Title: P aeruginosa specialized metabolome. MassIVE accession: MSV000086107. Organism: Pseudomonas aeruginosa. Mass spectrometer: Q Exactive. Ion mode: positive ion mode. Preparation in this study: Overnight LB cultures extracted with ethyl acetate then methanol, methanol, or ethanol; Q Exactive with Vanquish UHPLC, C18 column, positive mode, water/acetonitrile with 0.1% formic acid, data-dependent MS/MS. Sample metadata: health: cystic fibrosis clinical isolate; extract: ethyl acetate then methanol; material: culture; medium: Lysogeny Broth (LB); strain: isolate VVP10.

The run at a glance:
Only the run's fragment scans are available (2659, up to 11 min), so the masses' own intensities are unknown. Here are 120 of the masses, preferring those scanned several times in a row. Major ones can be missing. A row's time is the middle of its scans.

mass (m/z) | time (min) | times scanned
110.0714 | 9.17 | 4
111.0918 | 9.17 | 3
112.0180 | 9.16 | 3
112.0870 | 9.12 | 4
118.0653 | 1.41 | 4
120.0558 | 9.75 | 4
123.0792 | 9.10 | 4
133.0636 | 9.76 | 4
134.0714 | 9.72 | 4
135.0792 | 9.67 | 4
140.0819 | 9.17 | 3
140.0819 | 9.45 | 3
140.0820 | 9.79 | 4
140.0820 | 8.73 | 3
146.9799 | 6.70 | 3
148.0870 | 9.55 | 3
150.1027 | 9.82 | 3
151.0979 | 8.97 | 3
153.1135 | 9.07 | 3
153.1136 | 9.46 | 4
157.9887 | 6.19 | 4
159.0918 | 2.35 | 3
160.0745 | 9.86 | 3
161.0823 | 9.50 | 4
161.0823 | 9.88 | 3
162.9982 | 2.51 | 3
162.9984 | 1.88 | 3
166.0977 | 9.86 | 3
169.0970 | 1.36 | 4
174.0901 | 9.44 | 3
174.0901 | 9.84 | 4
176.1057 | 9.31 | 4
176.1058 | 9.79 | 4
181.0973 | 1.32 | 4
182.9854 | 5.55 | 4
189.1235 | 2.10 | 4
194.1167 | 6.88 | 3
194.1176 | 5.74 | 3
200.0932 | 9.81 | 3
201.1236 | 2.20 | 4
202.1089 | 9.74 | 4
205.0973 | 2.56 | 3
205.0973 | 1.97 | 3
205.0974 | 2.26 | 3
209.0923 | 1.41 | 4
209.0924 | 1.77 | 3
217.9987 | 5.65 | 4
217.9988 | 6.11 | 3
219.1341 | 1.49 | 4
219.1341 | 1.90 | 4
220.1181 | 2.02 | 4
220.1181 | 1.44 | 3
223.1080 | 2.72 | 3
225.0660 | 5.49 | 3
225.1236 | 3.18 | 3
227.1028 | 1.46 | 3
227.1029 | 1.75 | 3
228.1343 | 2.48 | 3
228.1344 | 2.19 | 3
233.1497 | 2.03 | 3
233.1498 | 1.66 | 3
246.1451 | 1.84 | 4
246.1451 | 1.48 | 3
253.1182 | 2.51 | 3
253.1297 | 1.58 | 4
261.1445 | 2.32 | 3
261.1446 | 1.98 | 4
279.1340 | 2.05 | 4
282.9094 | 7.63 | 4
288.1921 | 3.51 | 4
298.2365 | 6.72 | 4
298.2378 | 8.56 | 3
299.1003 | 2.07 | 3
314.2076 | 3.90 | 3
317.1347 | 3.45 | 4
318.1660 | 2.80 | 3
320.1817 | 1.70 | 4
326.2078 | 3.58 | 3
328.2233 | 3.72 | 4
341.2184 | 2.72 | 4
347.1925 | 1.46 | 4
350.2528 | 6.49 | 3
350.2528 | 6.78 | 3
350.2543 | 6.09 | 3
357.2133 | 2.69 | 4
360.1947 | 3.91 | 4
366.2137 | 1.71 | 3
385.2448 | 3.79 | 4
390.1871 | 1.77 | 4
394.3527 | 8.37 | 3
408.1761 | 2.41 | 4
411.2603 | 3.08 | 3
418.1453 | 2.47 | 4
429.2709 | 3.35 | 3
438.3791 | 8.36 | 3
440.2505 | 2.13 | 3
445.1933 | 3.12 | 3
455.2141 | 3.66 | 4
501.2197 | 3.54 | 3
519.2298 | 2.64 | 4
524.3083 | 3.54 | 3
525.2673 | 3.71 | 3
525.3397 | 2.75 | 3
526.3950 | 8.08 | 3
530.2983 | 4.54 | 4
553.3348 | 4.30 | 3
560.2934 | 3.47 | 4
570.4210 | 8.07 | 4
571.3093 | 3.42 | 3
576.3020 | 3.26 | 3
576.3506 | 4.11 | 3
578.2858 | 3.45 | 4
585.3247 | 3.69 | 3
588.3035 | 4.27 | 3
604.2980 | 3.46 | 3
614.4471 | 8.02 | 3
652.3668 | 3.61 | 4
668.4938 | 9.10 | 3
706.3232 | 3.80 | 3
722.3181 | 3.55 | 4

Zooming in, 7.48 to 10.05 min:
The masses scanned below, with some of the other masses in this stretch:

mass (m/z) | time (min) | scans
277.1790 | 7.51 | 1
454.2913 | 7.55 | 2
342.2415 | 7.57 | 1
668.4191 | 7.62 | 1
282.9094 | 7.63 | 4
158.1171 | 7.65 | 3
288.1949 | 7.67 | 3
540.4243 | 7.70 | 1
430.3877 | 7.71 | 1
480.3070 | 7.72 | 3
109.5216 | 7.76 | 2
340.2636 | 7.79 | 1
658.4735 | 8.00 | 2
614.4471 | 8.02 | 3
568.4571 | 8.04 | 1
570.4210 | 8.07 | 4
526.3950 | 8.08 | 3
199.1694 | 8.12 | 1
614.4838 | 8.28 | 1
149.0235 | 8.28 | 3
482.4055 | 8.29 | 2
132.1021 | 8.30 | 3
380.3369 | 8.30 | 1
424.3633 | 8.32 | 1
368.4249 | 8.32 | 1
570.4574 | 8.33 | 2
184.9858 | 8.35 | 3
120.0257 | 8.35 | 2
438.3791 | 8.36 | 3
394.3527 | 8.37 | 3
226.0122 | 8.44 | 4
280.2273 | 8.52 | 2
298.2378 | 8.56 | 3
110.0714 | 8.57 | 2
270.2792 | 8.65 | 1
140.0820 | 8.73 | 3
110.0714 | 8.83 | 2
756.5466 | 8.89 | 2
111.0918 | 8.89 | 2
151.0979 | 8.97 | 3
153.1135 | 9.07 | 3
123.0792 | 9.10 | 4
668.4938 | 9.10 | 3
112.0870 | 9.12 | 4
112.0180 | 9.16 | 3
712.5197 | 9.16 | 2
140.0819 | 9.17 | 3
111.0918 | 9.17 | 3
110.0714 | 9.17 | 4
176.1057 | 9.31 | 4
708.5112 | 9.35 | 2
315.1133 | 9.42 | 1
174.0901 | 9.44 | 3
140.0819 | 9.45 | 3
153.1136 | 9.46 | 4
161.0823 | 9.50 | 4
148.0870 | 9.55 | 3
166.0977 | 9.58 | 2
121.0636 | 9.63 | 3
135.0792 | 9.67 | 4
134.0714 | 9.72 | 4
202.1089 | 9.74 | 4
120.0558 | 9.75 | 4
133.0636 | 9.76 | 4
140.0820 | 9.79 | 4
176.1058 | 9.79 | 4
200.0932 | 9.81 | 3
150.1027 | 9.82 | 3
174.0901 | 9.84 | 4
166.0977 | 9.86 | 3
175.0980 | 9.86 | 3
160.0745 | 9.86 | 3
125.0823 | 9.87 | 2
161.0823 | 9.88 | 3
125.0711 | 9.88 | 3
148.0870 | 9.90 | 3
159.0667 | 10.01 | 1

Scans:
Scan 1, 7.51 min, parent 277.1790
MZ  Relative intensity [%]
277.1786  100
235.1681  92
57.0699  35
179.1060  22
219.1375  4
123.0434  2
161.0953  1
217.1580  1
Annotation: The ion is C17H25O3+.

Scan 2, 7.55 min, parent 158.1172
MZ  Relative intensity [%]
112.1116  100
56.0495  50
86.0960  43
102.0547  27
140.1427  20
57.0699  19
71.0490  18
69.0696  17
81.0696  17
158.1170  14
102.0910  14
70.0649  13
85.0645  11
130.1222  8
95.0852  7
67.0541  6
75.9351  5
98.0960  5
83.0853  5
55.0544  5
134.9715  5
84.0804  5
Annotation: Ion C8H16NO2+, likely [M+H]+ of C8H15NO2; structure open. Confidence 0.79.
Peak formulas, by exact mass: 55.0544 C4H7+ | 56.0495 C3H6N+ | 57.0699 C4H9+ | 67.0541 C5H7+ | 69.0696 C5H9+ | 70.0649 C4H8N+ | 71.0490 C4H7O+ | 81.0696 C6H9+ | 83.0853 C6H11+ | 84.0804 C5H10N+ | 85.0645 C5H9O+ | 86.0960 C5H12N+ | 95.0852 C7H11+ | 98.0960 C6H12N+ | 102.0547 C4H8NO2+ | 102.0910 C5H12NO+ | 112.1116 C7H14N+ | 130.1222 C7H16NO+ | 158.1170 precursor

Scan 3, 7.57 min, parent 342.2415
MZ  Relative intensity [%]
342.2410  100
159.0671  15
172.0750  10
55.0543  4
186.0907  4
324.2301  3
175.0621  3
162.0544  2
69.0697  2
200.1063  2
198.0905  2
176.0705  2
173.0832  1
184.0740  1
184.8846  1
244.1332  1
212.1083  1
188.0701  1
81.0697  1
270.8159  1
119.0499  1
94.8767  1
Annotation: Ion C22H32NO2+, likely [M+H]+ of C22H31NO2; structure open. Confidence 0.93.
Peak formulas, by exact mass: 55.0543 C4H7+ | 69.0697 C5H9+ | 81.0697 C6H9+ | 119.0499 C8H7O+ | 159.0671 C10H9NO+• | 162.0544 C9H8NO2+ | 172.0750 C11H10NO+ | 175.0621 C10H9NO2+• | 176.0705 C10H10NO2+ | 186.0907 C12H12NO+ | 188.0701 C11H10NO2+ | 198.0905 C13H12NO+ | 200.1063 C13H14NO+ | 244.1332 C15H18NO2+ | 342.2410 precursor

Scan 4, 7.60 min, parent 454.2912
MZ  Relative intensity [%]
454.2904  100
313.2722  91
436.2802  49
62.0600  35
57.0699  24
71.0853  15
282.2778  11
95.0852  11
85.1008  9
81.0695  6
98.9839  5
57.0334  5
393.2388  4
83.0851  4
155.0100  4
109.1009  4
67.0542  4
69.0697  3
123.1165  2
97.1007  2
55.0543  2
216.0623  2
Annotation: Lipid LPE 16:0 (C21H44NO7P, [M+H]+); chains and positions are not fixed.

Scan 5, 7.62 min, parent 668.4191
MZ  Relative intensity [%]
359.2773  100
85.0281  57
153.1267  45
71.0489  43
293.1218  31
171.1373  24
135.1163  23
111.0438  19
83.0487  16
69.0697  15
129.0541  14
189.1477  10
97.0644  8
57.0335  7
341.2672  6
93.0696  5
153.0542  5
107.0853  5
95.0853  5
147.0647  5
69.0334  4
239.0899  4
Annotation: Ion C32H62NO13+, likely [M+NH4]+ of C32H58O13; structure open. Confidence 1.00.
Peak formulas, by exact mass: 57.0335 C3H5O+ | 69.0334 C4H5O+ | 69.0697 C5H9+ | 71.0489 C4H7O+ | 83.0487 C5H7O+ | 85.0281 C4H5O2+ | 93.0696 C7H9+ | 95.0853 C7H11+ | 97.0644 C6H9O+ | 107.0853 C8H11+ | 111.0438 C6H7O2+ | 129.0541 C6H9O3+ | 135.1163 C10H15+ | 147.0647 C6H11O4+ | 153.0542 C8H9O3+ | 153.1267 C10H17O+ | 171.1373 C10H19O2+ | 189.1477 C10H21O3+ | 341.2672 C20H37O4+
Possible structures for C32H58O13 [M+NH4]+ (probability): Rha-Rha-C10-C10, CCCCCCCC(CC(=O)O)OC(=O)CC(CCCCCCC)OC1OC(C)C(O)C(O)C1OC1OC(C)C(O)C(O)C1O: 33% | CCCCCCCC(CC(=O)O)OC(=O)CC(CCCCCCC)OC1OC(C)C(O)C(OC2OC(C)C(O)C(O)C2O)C1O: 6% | none of these: 61%

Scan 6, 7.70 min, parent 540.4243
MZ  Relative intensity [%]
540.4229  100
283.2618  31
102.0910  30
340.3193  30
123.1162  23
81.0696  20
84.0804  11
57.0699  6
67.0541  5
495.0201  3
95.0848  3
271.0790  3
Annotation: Ion C31H58NO6+, likely [M+H]+ of C31H57NO6; structure open. Confidence 0.94.
Peak formulas, by exact mass: 57.0699 C4H9+ | 67.0541 C5H7+ | 81.0696 C6H9+ | 84.0804 C5H10N+ | 95.0848 C7H11+ | 102.0910 C5H12NO+ | 123.1162 C9H15+ | 540.4229 precursor
Possible structures for C31H57NO6 [M+H]+ (probability): CCCCCCCCCCCCCCCC(=O)OCCN1C(C)(C)CC(OC(=O)CCC(=O)O)CC1(C)C (in silico): 23% | none of these: 77%

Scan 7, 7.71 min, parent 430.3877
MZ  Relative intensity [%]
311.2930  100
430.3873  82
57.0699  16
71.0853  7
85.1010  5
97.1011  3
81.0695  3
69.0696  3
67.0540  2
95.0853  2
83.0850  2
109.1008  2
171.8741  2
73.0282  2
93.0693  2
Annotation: The ion is C25H52NO4+.

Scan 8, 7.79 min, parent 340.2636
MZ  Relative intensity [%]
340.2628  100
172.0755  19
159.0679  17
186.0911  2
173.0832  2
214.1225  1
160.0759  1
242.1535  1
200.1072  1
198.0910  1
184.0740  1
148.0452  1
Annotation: Ion C23H34NO+, likely [M+H]+ of C23H33NO; structure open. Confidence 0.97.
Peak formulas, by exact mass: 159.0679 C10H9NO+• | 160.0759 C10H10NO+ | 172.0755 C11H10NO+ | 186.0911 C12H12NO+ | 198.0910 C13H12NO+ | 200.1072 C13H14NO+ | 214.1225 C14H16NO+ | 242.1535 C16H20NO+ | 340.2628 precursor
Possible structures for C23H33NO [M+H]+ (probability): CCCCC=CCCCCCCCCc1cc(=O)c2ccccc2[nH]1 (in silico): 14% | none of these: 86%

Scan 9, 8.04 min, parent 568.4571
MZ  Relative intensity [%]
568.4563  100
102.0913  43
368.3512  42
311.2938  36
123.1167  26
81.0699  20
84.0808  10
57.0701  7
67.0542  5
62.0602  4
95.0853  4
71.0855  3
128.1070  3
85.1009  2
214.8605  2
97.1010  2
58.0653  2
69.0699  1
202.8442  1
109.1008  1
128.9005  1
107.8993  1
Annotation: The ion is C33H62NO6+. Confidence 0.99.
Peak formulas, by exact mass: 57.0701 C4H9+ | 62.0602 C2H8NO+ | 67.0542 C5H7+ | 71.0855 C5H11+ | 81.0699 C6H9+ | 84.0808 C5H10N+ | 85.1009 C6H13+ | 95.0853 C7H11+ | 102.0913 C5H12NO+ | 123.1167 C9H15+ | 128.1070 C7H14NO+ | 311.2938 C20H39O2+ | 368.3512 C23H46NO2+ | 568.4563 precursor

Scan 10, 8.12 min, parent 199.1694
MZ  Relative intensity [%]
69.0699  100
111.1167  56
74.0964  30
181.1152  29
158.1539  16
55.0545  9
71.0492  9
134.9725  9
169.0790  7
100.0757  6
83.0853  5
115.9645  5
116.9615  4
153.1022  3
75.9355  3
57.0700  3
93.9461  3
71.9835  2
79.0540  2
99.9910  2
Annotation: Ion C12H23O2+, likely [M+H]+ of C12H22O2; structure open. Confidence 0.93.
Peak formulas, by exact mass: 55.0545 C4H7+ | 69.0699 C5H9+ | 71.0492 C4H7O+ | 83.0853 C6H11+ | 111.1167 C8H15+

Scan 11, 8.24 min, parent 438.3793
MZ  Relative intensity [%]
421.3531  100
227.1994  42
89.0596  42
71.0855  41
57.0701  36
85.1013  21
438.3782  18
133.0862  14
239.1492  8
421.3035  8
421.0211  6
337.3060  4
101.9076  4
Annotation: Ion C23H52NO6+, likely [M+NH4]+ of C23H48O6; structure open. Confidence 0.92.
Peak formulas, by exact mass: 57.0701 C4H9+ | 71.0855 C5H11+ | 85.1013 C6H13+ | 239.1492 C10H23O6+ | 421.3531 C23H49O6+ | 438.3782 precursor

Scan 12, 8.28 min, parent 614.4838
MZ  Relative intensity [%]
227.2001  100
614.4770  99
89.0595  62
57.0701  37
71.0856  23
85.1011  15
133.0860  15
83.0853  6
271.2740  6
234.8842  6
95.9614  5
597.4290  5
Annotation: By mass alone: 133.0860 C6H13O3+, 89.0595 C4H9O2+, 85.1011 C6H13+, 83.0853 C6H11+, 71.0856 C5H11+, 57.0701 C4H9+. No confident formula. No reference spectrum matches.

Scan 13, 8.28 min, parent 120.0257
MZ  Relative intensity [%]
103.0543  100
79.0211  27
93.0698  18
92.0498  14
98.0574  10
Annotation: No confident formula. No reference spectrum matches.

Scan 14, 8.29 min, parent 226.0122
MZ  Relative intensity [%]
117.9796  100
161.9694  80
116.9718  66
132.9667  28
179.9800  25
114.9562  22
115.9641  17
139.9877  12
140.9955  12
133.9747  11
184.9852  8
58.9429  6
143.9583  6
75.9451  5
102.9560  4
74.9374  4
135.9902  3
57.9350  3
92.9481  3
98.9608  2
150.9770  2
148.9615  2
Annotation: Likely inorganic or metal-containing ion. Confidence 0.80.

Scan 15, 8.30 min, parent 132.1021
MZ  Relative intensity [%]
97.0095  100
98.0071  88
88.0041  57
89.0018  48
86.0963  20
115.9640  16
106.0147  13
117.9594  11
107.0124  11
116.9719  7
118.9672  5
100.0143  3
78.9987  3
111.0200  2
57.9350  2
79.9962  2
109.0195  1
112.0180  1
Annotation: The ion is C6H14NO2+. Some main peaks are unassigned, so the spectrum may be mixed.

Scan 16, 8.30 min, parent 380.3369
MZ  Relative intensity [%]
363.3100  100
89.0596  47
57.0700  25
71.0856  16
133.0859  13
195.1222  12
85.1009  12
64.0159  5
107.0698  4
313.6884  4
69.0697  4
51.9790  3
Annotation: Likely 3,6,9,12-Tetraoxatetracosan-1-ol, CCCCCCCCCCCCOCCOCCOCCOCCO or a close isomer (C20H42O5, [M+NH4]+). Confidence 0.77.
Peak formulas, by exact mass: 57.0700 C4H9+ | 71.0856 C5H11+ | 85.1009 C6H13+ | 107.0698 C4H11O3+ | 195.1222 C8H19O5+ | 363.3100 C20H43O5+

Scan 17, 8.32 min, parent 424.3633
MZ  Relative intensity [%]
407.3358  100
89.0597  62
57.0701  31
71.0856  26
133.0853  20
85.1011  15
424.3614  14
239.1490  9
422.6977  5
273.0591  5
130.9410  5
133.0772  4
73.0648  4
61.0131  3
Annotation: Likely Laureth-5, CCCCCCCCCCCCOCCOCCOCCOCCOCCO or a close isomer (C22H46O6, [M+NH4]+). Confidence 0.75.
Peak formulas, by exact mass: 57.0701 C4H9+ | 71.0856 C5H11+ | 73.0648 C4H9O+ | 85.1011 C6H13+ | 239.1490 C10H23O6+ | 407.3358 C22H47O6+ | 424.3614 precursor

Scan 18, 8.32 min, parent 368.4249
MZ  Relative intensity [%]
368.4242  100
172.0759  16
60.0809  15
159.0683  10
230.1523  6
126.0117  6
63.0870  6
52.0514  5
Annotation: The ion is C25H54N+. This scan alone may not settle the call.

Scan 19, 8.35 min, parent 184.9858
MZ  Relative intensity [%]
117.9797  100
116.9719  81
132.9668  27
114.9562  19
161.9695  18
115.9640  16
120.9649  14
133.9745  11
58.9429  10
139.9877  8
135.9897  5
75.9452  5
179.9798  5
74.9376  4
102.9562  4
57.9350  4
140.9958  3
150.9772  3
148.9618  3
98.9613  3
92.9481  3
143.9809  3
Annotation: Likely inorganic or metal-containing ion. Confidence 0.80.

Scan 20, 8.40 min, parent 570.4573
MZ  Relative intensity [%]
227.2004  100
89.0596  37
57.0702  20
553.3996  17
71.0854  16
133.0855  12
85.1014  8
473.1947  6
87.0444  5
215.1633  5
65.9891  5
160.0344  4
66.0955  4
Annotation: Ion C29H64NO9+, likely [M+NH4]+ of C29H60O9; structure open. Confidence 0.95. Class: Organooxygen compounds.
Peak formulas, by exact mass: 57.0702 C4H9+ | 71.0854 C5H11+ | 85.1014 C6H13+ | 87.0444 C4H7O2+ | 89.0596 C4H9O2+ | 133.0855 C6H13O3+ | 215.1633 C12H23O3+ | 227.2004 C14H27O2+

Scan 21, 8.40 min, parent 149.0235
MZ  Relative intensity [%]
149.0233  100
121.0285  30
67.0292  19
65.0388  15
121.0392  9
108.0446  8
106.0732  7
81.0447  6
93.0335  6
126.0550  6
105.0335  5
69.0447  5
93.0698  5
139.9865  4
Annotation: The ion is C8H5O3+.

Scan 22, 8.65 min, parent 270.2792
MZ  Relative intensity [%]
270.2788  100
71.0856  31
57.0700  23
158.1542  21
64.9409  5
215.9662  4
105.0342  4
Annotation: The ion is C17H36NO+. May be an in-source fragment. Confidence 1.00.
Peak formulas, by exact mass: 57.0700 C4H9+ | 71.0856 C5H11+ | 158.1542 C9H20NO+ | 270.2788 precursor

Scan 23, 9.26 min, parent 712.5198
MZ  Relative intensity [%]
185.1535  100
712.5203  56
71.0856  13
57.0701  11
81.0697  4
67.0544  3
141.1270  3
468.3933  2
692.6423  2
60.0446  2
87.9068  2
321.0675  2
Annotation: Tentatively CCCCCCCCC(=O)OCCOCCOCCOCCOCCOCCOCCOCCOCCOC(=O)CCCCCCCC (C36H70O12, [M+NH4]+). Confidence 0.68.
Peak formulas, by exact mass: 57.0701 C4H9+ | 71.0856 C5H11+ | 81.0697 C6H9+ | 185.1535 C11H21O2+ | 712.5203 precursor
Possible structures for C36H70O12 [M+NH4]+ (probability): CCCCCCCCC(=O)OCCOCCOCCOCCOCCOCCOCCOCCOCCOC(=O)CCCCCCCC: 68% | none of these: 32%

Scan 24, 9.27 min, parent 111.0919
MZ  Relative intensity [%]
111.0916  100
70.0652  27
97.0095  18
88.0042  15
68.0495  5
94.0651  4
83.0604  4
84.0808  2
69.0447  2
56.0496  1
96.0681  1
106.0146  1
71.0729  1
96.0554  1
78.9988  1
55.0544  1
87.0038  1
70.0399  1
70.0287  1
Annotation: The ion is C6H11N2+. Confidence 1.00.
Peak formulas, by exact mass: 56.0496 C3H6N+ | 68.0495 C4H6N+ | 69.0447 C3H5N2+ | 70.0652 C4H8N+ | 83.0604 C4H7N2+ | 84.0808 C5H10N+ | 94.0651 C6H8N+ | 111.0916 precursor

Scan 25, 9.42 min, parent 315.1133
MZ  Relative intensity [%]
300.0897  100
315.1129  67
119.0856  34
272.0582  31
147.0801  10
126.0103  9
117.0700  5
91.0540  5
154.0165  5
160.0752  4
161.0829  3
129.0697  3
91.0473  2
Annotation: Ranked ion formulas (unconfirmed): C20H15N2O2+ 0.90. If C20H15N2O2+: fragments: 160.0752 C10H10NO+, 117.0700 C9H9+, 91.0540 C7H7+. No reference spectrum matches.

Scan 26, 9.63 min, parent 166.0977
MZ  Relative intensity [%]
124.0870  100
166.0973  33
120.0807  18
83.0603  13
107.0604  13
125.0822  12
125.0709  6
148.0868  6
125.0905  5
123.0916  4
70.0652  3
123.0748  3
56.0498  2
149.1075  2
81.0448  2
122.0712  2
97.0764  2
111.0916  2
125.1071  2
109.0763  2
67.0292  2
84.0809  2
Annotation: Ion C8H12N3O+, likely [M+H]+ of C8H11N3O; structure open. Confidence 0.95.
Peak formulas, by exact mass: 83.0603 C4H7N2+ | 107.0604 C6H7N2+ | 123.0916 C7H11N2+ | 124.0870 C6H10N3+ | 125.0709 C6H9N2O+ | 148.0868 C8H10N3+ | 166.0973 precursor

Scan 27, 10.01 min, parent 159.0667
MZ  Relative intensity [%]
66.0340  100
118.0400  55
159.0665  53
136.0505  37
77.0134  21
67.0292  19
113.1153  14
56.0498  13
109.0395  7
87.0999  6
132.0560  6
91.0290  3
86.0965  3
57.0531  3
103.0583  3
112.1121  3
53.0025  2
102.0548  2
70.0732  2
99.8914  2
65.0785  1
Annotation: The ion is C8H7N4+. Confidence 0.94.
Peak formulas, by exact mass: 66.0340 C4H4N+ | 67.0292 C3H3N2+ | 77.0134 C4HN2+ | 118.0400 C6H4N3+ | 132.0560 C7H6N3+ | 159.0665 precursor

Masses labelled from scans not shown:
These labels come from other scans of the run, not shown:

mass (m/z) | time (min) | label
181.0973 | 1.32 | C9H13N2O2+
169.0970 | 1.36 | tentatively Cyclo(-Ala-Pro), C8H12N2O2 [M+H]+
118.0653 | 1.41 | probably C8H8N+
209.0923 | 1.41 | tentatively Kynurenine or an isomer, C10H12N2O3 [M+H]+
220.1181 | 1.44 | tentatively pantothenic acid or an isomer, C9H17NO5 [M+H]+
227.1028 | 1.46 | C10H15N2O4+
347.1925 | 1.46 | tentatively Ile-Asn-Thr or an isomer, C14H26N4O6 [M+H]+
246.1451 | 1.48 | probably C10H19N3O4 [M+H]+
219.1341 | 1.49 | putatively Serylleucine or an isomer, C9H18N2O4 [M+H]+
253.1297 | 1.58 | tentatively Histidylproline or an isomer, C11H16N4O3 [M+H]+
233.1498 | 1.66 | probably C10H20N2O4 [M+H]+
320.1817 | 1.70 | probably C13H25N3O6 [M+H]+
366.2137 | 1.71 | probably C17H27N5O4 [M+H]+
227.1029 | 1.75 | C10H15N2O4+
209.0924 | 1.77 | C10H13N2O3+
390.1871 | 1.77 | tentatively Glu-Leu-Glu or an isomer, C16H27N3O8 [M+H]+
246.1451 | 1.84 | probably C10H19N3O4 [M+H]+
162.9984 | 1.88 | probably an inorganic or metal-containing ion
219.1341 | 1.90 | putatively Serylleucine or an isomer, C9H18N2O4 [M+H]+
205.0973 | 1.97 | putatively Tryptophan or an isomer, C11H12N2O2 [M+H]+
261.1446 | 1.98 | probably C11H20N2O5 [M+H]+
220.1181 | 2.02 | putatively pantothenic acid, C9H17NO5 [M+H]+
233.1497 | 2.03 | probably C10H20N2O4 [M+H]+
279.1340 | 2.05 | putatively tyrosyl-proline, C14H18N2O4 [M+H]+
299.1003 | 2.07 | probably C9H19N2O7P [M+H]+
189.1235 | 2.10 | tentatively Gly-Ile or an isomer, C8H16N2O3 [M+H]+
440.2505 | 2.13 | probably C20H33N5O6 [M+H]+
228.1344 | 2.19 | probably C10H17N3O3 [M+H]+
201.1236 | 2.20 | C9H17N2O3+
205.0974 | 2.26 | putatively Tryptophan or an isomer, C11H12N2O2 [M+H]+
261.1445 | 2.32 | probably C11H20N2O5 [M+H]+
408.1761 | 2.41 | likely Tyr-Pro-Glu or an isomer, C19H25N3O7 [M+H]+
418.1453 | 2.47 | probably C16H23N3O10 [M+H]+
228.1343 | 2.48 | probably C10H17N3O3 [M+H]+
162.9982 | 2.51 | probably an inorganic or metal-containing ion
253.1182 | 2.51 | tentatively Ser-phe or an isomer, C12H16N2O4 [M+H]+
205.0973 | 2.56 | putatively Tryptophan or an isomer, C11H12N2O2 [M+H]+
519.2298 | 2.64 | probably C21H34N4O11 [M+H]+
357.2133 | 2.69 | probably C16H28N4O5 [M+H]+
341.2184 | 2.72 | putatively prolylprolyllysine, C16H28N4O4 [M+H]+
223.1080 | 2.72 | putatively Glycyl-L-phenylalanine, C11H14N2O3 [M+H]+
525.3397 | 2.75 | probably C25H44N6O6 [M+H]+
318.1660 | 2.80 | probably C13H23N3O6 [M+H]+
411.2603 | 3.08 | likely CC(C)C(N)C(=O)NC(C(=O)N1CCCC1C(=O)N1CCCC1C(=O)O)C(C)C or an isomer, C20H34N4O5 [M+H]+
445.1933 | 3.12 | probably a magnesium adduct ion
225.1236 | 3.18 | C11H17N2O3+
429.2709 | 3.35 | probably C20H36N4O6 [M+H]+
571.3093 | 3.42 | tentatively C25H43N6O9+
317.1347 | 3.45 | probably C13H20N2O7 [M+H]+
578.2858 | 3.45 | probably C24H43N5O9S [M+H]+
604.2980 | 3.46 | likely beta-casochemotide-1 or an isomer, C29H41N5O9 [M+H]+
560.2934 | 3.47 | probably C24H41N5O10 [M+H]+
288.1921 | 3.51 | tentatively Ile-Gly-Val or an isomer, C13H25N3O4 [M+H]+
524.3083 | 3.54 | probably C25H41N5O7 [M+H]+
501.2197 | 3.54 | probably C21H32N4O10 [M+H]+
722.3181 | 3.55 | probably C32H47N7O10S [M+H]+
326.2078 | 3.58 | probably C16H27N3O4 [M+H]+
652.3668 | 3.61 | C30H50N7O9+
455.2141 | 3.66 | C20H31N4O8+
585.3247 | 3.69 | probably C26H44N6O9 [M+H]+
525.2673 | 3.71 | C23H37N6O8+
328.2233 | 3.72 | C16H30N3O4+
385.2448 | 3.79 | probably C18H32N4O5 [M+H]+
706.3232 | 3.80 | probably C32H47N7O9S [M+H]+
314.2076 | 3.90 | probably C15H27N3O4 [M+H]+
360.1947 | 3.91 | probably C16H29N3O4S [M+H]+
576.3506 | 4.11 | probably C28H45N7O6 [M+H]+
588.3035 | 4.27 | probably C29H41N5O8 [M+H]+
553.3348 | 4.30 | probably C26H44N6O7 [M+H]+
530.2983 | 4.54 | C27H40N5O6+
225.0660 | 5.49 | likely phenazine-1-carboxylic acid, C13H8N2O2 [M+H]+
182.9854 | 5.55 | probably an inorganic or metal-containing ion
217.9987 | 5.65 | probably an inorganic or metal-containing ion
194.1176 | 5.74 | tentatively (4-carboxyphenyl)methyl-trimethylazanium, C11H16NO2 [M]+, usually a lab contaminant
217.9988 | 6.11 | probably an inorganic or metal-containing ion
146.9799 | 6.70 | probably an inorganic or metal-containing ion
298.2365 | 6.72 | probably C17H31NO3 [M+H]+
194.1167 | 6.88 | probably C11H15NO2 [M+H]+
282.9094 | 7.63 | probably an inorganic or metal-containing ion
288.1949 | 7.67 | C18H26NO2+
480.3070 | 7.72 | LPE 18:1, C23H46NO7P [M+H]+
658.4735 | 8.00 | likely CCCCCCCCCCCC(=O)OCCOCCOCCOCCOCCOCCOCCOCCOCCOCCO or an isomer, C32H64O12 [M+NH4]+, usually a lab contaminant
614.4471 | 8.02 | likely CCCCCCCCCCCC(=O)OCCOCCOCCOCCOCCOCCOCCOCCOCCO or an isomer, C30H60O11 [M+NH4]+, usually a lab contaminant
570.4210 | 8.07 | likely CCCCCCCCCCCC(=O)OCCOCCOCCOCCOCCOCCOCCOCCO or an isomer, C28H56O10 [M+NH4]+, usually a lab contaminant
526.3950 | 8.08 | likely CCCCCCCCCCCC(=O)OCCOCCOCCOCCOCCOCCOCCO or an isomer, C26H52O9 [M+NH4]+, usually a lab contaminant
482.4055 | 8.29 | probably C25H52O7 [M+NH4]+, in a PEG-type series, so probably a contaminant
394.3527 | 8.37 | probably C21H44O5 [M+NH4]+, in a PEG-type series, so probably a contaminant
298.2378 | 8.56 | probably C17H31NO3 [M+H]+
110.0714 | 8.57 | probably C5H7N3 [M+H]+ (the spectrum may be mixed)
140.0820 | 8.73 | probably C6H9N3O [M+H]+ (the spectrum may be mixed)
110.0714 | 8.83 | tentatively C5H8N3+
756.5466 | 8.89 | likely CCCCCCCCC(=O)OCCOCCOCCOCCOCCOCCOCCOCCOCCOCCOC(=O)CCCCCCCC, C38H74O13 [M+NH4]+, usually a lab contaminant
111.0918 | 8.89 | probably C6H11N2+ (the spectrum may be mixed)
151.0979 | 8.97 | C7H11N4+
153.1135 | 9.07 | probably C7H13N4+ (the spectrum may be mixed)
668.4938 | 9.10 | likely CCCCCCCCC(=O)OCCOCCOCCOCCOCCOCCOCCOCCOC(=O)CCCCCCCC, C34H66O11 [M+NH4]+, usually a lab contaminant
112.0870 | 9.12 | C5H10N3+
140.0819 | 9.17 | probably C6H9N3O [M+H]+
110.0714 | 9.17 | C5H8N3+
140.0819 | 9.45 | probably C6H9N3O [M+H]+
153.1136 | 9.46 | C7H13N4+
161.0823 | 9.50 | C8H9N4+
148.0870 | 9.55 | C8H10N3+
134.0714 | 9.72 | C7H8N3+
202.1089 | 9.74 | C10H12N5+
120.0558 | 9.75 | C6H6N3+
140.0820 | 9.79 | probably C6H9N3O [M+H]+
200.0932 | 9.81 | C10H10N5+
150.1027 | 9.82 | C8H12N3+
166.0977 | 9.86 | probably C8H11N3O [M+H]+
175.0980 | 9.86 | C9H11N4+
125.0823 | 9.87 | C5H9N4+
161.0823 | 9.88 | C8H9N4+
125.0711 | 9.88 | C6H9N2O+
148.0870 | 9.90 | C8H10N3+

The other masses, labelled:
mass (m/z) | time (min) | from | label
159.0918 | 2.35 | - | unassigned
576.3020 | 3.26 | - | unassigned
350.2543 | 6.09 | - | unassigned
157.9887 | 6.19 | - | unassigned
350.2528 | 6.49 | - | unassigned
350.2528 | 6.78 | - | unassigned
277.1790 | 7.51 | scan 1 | probably C17H25O3+
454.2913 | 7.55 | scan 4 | likely LPE 16:0, C21H44NO7P [M+H]+
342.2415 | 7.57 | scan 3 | probably C22H31NO2 [M+H]+
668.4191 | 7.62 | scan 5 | probably C32H58O13 [M+NH4]+
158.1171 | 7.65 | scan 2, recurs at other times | probably C8H15NO2 [M+H]+ (perhaps background, or a peak's tail)
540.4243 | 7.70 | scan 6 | probably C31H57NO6 [M+H]+
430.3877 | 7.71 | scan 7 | probably C25H52NO4+
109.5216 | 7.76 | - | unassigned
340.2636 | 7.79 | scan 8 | probably C23H33NO [M+H]+
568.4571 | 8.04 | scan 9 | C33H62NO6+
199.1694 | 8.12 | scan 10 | probably C12H22O2 [M+H]+
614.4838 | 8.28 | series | probably an ethoxylated polymer, one of a series 44.026 Da apart in neutral mass
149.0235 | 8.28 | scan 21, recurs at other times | probably C8H5O3+ (perhaps background, or a peak's tail)
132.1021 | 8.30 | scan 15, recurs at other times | probably C6H14NO2+ (the spectrum may be mixed) (perhaps background, or a peak's tail)
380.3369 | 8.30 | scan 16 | likely 3,6,9,12-Tetraoxatetracosan-1-ol or an isomer, C20H42O5 [M+NH4]+, usually a lab contaminant
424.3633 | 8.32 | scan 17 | likely Laureth-5 or an isomer, C22H46O6 [M+NH4]+, usually a lab contaminant
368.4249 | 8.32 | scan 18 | probably C25H54N+
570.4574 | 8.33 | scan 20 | probably C29H60O9 [M+NH4]+, in a PEG-type series, so probably a contaminant
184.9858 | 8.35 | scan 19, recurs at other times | probably an inorganic or metal-containing ion (perhaps background, or a peak's tail)
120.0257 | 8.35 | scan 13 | unassigned
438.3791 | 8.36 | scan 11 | probably C23H48O6 [M+NH4]+, in a PEG-type series, so probably a contaminant
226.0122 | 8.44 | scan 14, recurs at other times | probably an inorganic or metal-containing ion (perhaps background, or a peak's tail)
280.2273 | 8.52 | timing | probably [M+H-H2O]+ of the molecule that gives 298.2378 (C17H31NO3)
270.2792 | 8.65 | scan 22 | C17H36NO+
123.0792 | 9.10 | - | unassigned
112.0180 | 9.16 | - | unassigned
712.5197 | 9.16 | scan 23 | tentatively CCCCCCCCC(=O)OCCOCCOCCOCCOCCOCCOCCOCCOCCOC(=O)CCCCCCCC, C36H70O12 [M+NH4]+, usually a lab contaminant
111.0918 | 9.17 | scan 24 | C6H11N2+
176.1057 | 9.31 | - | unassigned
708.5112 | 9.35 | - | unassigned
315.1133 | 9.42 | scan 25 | unassigned
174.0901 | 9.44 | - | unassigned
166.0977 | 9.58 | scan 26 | probably C8H11N3O [M+H]+
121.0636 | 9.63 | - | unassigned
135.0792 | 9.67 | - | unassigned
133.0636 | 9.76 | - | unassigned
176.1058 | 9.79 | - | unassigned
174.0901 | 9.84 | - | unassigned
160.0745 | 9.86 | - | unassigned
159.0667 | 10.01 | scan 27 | C8H7N4+

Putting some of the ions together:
- At 8.56 min, 2 masses probably come from one molecule, C17H31NO3: 298.2378 [M+H]+ and 280.2273 [M+H-H2O]+.